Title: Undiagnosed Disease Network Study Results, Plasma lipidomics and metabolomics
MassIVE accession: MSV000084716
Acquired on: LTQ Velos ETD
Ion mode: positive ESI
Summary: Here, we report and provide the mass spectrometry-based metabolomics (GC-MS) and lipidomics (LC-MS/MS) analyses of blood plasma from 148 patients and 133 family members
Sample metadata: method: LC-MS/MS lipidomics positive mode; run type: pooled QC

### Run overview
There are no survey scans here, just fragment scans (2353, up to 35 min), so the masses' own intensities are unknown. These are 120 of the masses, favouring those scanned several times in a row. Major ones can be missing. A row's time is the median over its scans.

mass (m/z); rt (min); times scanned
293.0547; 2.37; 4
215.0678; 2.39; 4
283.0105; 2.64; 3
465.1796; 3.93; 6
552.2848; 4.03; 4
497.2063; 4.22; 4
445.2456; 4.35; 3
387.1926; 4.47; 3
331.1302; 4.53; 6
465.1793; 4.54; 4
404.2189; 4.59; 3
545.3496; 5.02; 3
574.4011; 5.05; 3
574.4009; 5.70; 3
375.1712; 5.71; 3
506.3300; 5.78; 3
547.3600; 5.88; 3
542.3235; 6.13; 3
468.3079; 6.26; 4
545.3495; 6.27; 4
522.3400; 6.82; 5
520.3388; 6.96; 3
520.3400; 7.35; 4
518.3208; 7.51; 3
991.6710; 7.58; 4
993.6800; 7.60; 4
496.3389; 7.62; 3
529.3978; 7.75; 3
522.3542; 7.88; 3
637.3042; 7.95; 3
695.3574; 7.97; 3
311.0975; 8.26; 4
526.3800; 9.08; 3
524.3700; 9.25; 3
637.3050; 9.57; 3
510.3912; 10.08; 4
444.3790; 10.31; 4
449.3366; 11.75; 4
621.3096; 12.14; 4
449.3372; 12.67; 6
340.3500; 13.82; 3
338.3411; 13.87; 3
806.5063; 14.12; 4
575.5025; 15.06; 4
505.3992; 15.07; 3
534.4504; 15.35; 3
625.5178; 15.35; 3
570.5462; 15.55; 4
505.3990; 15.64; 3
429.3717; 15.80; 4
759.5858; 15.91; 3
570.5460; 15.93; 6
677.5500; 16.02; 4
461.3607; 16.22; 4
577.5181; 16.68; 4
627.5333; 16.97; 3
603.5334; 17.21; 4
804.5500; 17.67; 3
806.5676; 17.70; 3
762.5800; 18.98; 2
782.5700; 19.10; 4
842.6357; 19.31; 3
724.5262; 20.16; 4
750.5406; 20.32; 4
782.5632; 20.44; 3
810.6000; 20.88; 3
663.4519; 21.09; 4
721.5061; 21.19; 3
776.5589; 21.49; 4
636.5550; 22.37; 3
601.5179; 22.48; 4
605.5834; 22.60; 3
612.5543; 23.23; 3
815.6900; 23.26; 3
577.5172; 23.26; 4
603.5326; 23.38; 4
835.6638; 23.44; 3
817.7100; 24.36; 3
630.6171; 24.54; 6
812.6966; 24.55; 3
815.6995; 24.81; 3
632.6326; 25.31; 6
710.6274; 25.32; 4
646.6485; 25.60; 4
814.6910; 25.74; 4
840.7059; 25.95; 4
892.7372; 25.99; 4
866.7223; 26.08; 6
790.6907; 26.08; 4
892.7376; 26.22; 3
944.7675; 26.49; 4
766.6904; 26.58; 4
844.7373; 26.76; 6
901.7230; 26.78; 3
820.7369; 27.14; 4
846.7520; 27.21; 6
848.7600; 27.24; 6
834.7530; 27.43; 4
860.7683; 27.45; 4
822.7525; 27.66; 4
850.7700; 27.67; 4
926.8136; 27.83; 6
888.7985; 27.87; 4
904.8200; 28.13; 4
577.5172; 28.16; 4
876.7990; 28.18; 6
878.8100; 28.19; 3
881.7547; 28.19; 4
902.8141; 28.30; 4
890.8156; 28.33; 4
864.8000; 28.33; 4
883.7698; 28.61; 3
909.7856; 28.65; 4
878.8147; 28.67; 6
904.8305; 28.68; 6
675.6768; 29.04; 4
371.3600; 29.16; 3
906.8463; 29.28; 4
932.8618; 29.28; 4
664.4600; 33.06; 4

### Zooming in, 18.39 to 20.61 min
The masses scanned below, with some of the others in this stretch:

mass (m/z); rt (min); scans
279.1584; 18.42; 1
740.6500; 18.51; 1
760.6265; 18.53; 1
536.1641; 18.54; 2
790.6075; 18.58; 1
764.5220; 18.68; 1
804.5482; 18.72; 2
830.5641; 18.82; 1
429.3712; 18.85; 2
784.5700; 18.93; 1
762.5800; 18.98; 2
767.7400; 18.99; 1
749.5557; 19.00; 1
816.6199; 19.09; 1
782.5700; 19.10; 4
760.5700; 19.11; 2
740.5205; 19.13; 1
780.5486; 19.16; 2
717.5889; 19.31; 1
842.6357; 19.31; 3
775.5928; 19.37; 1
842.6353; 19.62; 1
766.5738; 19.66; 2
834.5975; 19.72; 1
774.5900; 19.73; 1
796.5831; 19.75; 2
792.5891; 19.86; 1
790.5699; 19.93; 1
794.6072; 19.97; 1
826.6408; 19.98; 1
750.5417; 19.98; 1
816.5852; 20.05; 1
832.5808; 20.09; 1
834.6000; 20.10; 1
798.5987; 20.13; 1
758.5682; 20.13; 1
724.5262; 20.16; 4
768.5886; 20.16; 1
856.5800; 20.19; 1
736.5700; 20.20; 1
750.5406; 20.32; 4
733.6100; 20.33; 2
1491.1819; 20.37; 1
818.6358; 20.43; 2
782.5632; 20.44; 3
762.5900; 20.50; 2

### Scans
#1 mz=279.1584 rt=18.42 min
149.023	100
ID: Ion C16H23O4+, likely [M+H]+ of C16H22O4; structure open.
Structure candidates for C16H22O4 [M+H]+, most likely first:
  0.27 Dibutyl phthalate, CCCCOC(=O)c1ccccc1C(=O)OCCCC
  0.07 Diisobutyl phthalate, CC(C)COC(=O)c1ccccc1C(=O)OCC(C)C
  0.06 Octyl hydrogen phthalate, CCCCCCCCOC(=O)c1ccccc1C(=O)O
  0.60 not listed
Annotated peaks:
  149.023: C8H5O3+ (loss of C8H18O)

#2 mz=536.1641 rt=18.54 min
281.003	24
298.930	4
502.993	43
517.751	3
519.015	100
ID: Likely siloxane background ion. This scan alone may not settle the call.

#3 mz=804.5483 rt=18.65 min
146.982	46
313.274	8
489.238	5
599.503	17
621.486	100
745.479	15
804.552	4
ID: Ion C44H80NNaO8P+, likely [M+Na]+ of C44H80NO8P; structure open. Class: Glycerophospholipids.
Annotated peaks:
  146.982: C2H5NaO4P+
  313.274: C19H37O3+
  489.238: C25H39NaO6P+
  599.503: C39H67O4+
  745.479: C41H71NaO8P+ (loss of C3H9N)
  804.552: precursor

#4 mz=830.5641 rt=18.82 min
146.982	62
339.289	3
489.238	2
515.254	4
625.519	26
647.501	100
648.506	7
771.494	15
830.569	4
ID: Ion C46H82NNaO8P+, likely [M+Na]+ of C46H82NO8P; structure open.
Annotated peaks:
  146.982: C2H5NaO4P+
  625.519: C41H69O4+
  771.494: C43H73NaO8P+ (loss of C3H9N)
  830.569: precursor

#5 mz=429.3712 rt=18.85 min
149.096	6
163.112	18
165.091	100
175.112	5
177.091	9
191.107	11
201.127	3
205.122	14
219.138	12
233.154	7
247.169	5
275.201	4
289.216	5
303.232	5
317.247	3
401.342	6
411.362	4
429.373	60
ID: The ion is C29H49O2+.
Annotated peaks:
  149.096: C10H13O+
  163.112: C11H15O+
  165.091: C10H13O2+
  175.112: C12H15O+
  177.091: C11H13O2+
  191.107: C12H15O2+
  205.122: C13H17O2+
  219.138: C14H19O2+
  233.154: C15H21O2+ (loss of C14H28)
  247.169: C16H23O2+ (loss of C13H26)
  275.201: C18H27O2+ (loss of C11H22)
  289.216: C19H29O2+ (loss of C10H20)
  303.232: C20H31O2+ (loss of C9H18)
  401.342: C27H45O2+ (loss of C2H4)
  429.373: precursor

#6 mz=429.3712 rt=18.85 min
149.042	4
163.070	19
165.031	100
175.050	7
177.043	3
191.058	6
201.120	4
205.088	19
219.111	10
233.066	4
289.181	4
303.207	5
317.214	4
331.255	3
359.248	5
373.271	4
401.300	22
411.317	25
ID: The ion is C29H49O2+. This scan alone may not settle the call. Some main peaks are unassigned, so the spectrum may be mixed.

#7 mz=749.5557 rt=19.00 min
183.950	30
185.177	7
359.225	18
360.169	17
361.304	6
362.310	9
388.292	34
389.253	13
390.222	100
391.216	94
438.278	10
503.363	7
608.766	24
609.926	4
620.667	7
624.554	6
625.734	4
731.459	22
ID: Ranked ion formulas (unconfirmed): C41H79N2NaO6P+ 0.25.

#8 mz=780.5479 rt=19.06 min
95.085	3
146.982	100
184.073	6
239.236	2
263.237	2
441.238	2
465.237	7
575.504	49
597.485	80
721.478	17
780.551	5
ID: Ion C42H80NNaO8P+, likely [M+Na]+ of C42H80NO8P; structure open.
Annotated peaks:
  146.982: C2H5NaO4P+
  465.237: C23H39NaO6P+
  575.504: C37H67O4+
  721.478: C39H71NaO8P+ (loss of C3H9N)
  780.551: precursor

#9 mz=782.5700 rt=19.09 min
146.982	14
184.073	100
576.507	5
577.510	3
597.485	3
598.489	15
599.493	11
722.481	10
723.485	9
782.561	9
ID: The ion is C42H82NNaO8P+.
Annotated peaks:
  146.982: C2H5NaO4P+
  782.561: precursor

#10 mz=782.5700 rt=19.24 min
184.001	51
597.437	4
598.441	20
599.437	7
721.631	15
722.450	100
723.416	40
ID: Tentative composition C44H81NO8P+. This scan alone may not settle the call. Some main peaks are unassigned, so the spectrum may be mixed.

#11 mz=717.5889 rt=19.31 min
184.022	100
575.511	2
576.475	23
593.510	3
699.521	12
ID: Tentative composition C40H82N2O6P+. This scan alone may not settle the call. Some main peaks are unassigned, so the spectrum may be mixed.

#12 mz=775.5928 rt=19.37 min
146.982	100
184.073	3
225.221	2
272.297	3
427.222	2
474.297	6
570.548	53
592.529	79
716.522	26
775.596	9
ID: Tentative composition C42H84N2O8P+. This scan alone may not settle the call.
Annotated peaks:
  474.297: C24H45NO6P+
  592.529: C37H70NO4+ (loss of C5H14NO4P)
  716.522: C39H75NO8P+ (loss of C3H9N)
  775.596: precursor

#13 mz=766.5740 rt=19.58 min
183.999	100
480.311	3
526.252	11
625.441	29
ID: Tentative composition C44H81NO7P+. This scan alone may not settle the call.
Annotated peaks:
  183.999: C3H7NO6P+

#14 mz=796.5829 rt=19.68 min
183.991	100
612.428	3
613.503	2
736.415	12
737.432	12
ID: Tentative composition C45H83NO8P+.

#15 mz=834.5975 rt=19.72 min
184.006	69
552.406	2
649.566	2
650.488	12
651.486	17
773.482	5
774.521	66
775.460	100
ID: Tentative composition C48H85NO8P+. This scan alone may not settle the call.

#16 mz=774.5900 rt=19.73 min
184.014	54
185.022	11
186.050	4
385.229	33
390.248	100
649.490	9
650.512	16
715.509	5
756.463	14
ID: Tentative composition C43H83NO8P+. What was isolated is the M+2 isotope of that ion.

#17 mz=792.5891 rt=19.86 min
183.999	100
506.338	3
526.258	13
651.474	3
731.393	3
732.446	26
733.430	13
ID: Tentative composition C46H83NO7P+. This scan alone may not settle the call.

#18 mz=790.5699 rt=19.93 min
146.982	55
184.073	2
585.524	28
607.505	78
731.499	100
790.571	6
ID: Ion C44H82NNaO7P+, likely [M+Na]+ of C44H82NO7P; structure open.
Annotated peaks:
  146.982: C2H5NaO4P+
  585.524: C39H69O3+
  731.499: C41H73NaO7P+ (loss of C3H9N)
  790.571: precursor

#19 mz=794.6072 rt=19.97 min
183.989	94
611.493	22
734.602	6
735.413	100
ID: Tentative composition C46H85NO7P+. This scan alone may not settle the call.

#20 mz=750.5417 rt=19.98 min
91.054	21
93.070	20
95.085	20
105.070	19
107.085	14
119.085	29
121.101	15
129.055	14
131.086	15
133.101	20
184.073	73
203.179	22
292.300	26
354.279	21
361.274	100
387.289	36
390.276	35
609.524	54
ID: The ion is C43H77NO7P+.
Annotated peaks:
  91.054: C7H7+
  93.070: C7H9+
  95.085: C7H11+
  105.070: C8H9+
  107.085: C8H11+
  119.085: C9H11+
  121.101: C9H13+
  129.055: C6H9O3+
  131.086: C10H11+
  133.101: C10H13+
  184.073: C5H15NO4P+
  203.179: C15H23+
  292.300: C20H38N+
  354.279: C24H36NO+
  361.274: C23H37O3+
  387.289: C25H39O3+
  390.276: C20H41NO4P+
  609.524: C41H69O3+ (loss of C2H8NO4P)

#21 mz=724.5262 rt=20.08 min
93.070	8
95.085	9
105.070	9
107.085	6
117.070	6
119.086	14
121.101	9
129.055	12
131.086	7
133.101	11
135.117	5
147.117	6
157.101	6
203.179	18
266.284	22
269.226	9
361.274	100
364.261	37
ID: The ion is C41H75NO7P+. Class: Glycerophospholipids.
Annotated peaks:
  93.070: C7H9+
  95.085: C7H11+
  105.070: C8H9+
  107.085: C8H11+
  117.070: C9H9+
  119.086: C9H11+
  121.101: C9H13+
  129.055: C6H9O3+
  131.086: C10H11+
  133.101: C10H13+
  135.117: C10H15+
  147.117: C11H15+
  157.101: C12H13+
  203.179: C15H23+
  266.284: C18H36N+
  269.226: C20H29+
  361.274: C23H37O3+
  364.261: C18H39NO4P+

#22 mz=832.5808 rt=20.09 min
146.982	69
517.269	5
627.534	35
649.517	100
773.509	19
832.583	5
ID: A weak lead: PC 38:4, C46H84NO8P, [M+Na]+.
Annotated peaks:
  146.982: C2H5NaO4P+
  517.269: C27H43NaO6P+
  773.509: C43H75NaO8P+ (loss of C3H9N)
  832.583: precursor

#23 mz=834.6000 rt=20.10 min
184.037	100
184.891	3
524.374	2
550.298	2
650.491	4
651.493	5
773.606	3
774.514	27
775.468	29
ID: Ion C48H85NO8P+, likely [M+H]+ of C48H84NO8P; structure open. This scan alone may not settle the call.
Annotated peaks:
  184.037: C4H11NO5P+
  651.493: C35H72O8P+ (loss of C13H13N)

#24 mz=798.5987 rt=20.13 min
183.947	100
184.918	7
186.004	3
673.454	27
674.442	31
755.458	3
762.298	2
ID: The ion is C45H85NO8P+. This scan alone may not settle the call. Some main peaks are unassigned, so the spectrum may be mixed.

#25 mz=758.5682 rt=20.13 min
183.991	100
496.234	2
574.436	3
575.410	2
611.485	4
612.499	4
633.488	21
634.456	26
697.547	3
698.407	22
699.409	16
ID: Tentative composition C42H81NO8P+. Class: Glycerophospholipids.
Annotated peaks:
  183.991: C7H5O4P+•

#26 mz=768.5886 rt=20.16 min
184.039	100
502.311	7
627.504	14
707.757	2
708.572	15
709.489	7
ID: Tentative composition C44H83NO7P+. This scan alone may not settle the call.
Annotated peaks:
  184.039: C11H6NO2+

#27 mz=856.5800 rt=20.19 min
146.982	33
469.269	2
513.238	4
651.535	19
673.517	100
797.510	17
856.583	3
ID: A weak lead: PC 40:6, C48H84NO8P, [M+Na]+.
Annotated peaks:
  146.982: C2H5NaO4P+
  513.238: C27H39NaO6P+
  651.535: C43H71O4+
  797.510: C45H75NaO8P+ (loss of C3H9N)
  856.583: precursor

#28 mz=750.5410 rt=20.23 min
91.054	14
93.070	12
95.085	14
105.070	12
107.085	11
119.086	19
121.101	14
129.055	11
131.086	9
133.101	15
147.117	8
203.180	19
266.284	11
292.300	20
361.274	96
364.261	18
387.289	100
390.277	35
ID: The ion is C43H77NO7P+.
Annotated peaks:
  91.054: C7H7+
  93.070: C7H9+
  95.085: C7H11+
  105.070: C8H9+
  107.085: C8H11+
  119.086: C9H11+
  121.101: C9H13+
  129.055: C6H9O3+
  131.086: C10H11+
  133.101: C10H13+
  147.117: C11H15+
  203.180: C15H23+
  266.284: C18H36N+
  292.300: C20H38N+
  361.274: C23H37O3+
  364.261: C18H39NO4P+
  387.289: C25H39O3+
  390.277: C20H41NO4P+

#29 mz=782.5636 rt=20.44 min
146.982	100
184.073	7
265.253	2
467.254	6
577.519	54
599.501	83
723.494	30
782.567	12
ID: [M+Na]+ of PC 34:1, C42H82NO8P.
Annotated peaks:
  146.982: C2H5NaO4P+
  467.254: C23H41NaO6P+
  723.494: C39H73NaO8P+ (loss of C3H9N)
  782.567: precursor

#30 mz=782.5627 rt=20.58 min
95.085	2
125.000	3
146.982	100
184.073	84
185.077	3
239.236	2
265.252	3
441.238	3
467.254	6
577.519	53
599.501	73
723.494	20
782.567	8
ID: [M+Na]+ of PC 34:1, C42H82NO8P.
Annotated peaks:
  146.982: C2H5NaO4P+
  467.254: C23H41NaO6P+
  577.519: C37H69O4+
  723.494: C39H73NaO8P+ (loss of C3H9N)
  782.567: precursor

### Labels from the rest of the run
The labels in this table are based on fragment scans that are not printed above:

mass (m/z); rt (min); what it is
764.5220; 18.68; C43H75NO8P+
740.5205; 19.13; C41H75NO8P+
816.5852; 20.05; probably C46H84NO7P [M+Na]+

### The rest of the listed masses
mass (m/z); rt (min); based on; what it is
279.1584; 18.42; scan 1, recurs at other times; probably C16H22O4 [M+H]+ (perhaps background, or a peak's tail)
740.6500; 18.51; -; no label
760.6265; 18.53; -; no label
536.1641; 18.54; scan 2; probably a siloxane background ion
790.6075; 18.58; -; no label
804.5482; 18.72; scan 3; probably C44H80NO8P [M+Na]+
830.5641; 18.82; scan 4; probably C46H82NO8P [M+Na]+
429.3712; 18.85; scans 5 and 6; C29H49O2+
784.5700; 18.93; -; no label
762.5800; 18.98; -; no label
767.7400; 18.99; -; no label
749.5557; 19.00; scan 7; no label
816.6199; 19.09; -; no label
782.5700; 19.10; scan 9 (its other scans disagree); C42H82NNaO8P+
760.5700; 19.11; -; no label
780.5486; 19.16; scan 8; probably C42H80NO8P [M+Na]+
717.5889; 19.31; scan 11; tentatively C40H82N2O6P+ (the spectrum may be mixed)
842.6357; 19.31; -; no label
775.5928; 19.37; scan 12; tentatively C42H84N2O8P+
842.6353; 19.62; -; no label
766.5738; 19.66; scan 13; tentatively C44H81NO7P+
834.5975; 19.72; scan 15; tentatively C48H85NO8P+
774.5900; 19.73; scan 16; perhaps an isotope peak of C43H83NO8P+
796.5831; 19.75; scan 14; tentatively C45H83NO8P+
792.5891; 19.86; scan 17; tentatively C46H83NO7P+
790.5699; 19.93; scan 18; probably C44H82NO7P [M+Na]+
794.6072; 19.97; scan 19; tentatively C46H85NO7P+
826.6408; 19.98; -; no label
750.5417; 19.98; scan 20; C43H77NO7P+
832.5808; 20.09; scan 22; tentatively PC 38:4, C46H84NO8P [M+Na]+
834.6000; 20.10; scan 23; probably C48H84NO8P [M+H]+
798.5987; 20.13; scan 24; probably C45H85NO8P+ (the spectrum may be mixed)
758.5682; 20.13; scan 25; tentatively C42H81NO8P+
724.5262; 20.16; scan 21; C41H75NO7P+
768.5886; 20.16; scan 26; tentatively C44H83NO7P+
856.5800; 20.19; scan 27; tentatively PC 40:6, C48H84NO8P [M+Na]+
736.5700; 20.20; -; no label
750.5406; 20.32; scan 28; C43H77NO7P+
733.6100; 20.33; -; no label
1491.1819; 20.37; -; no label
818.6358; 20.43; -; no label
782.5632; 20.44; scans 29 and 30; PC 34:1, C42H82NO8P [M+Na]+
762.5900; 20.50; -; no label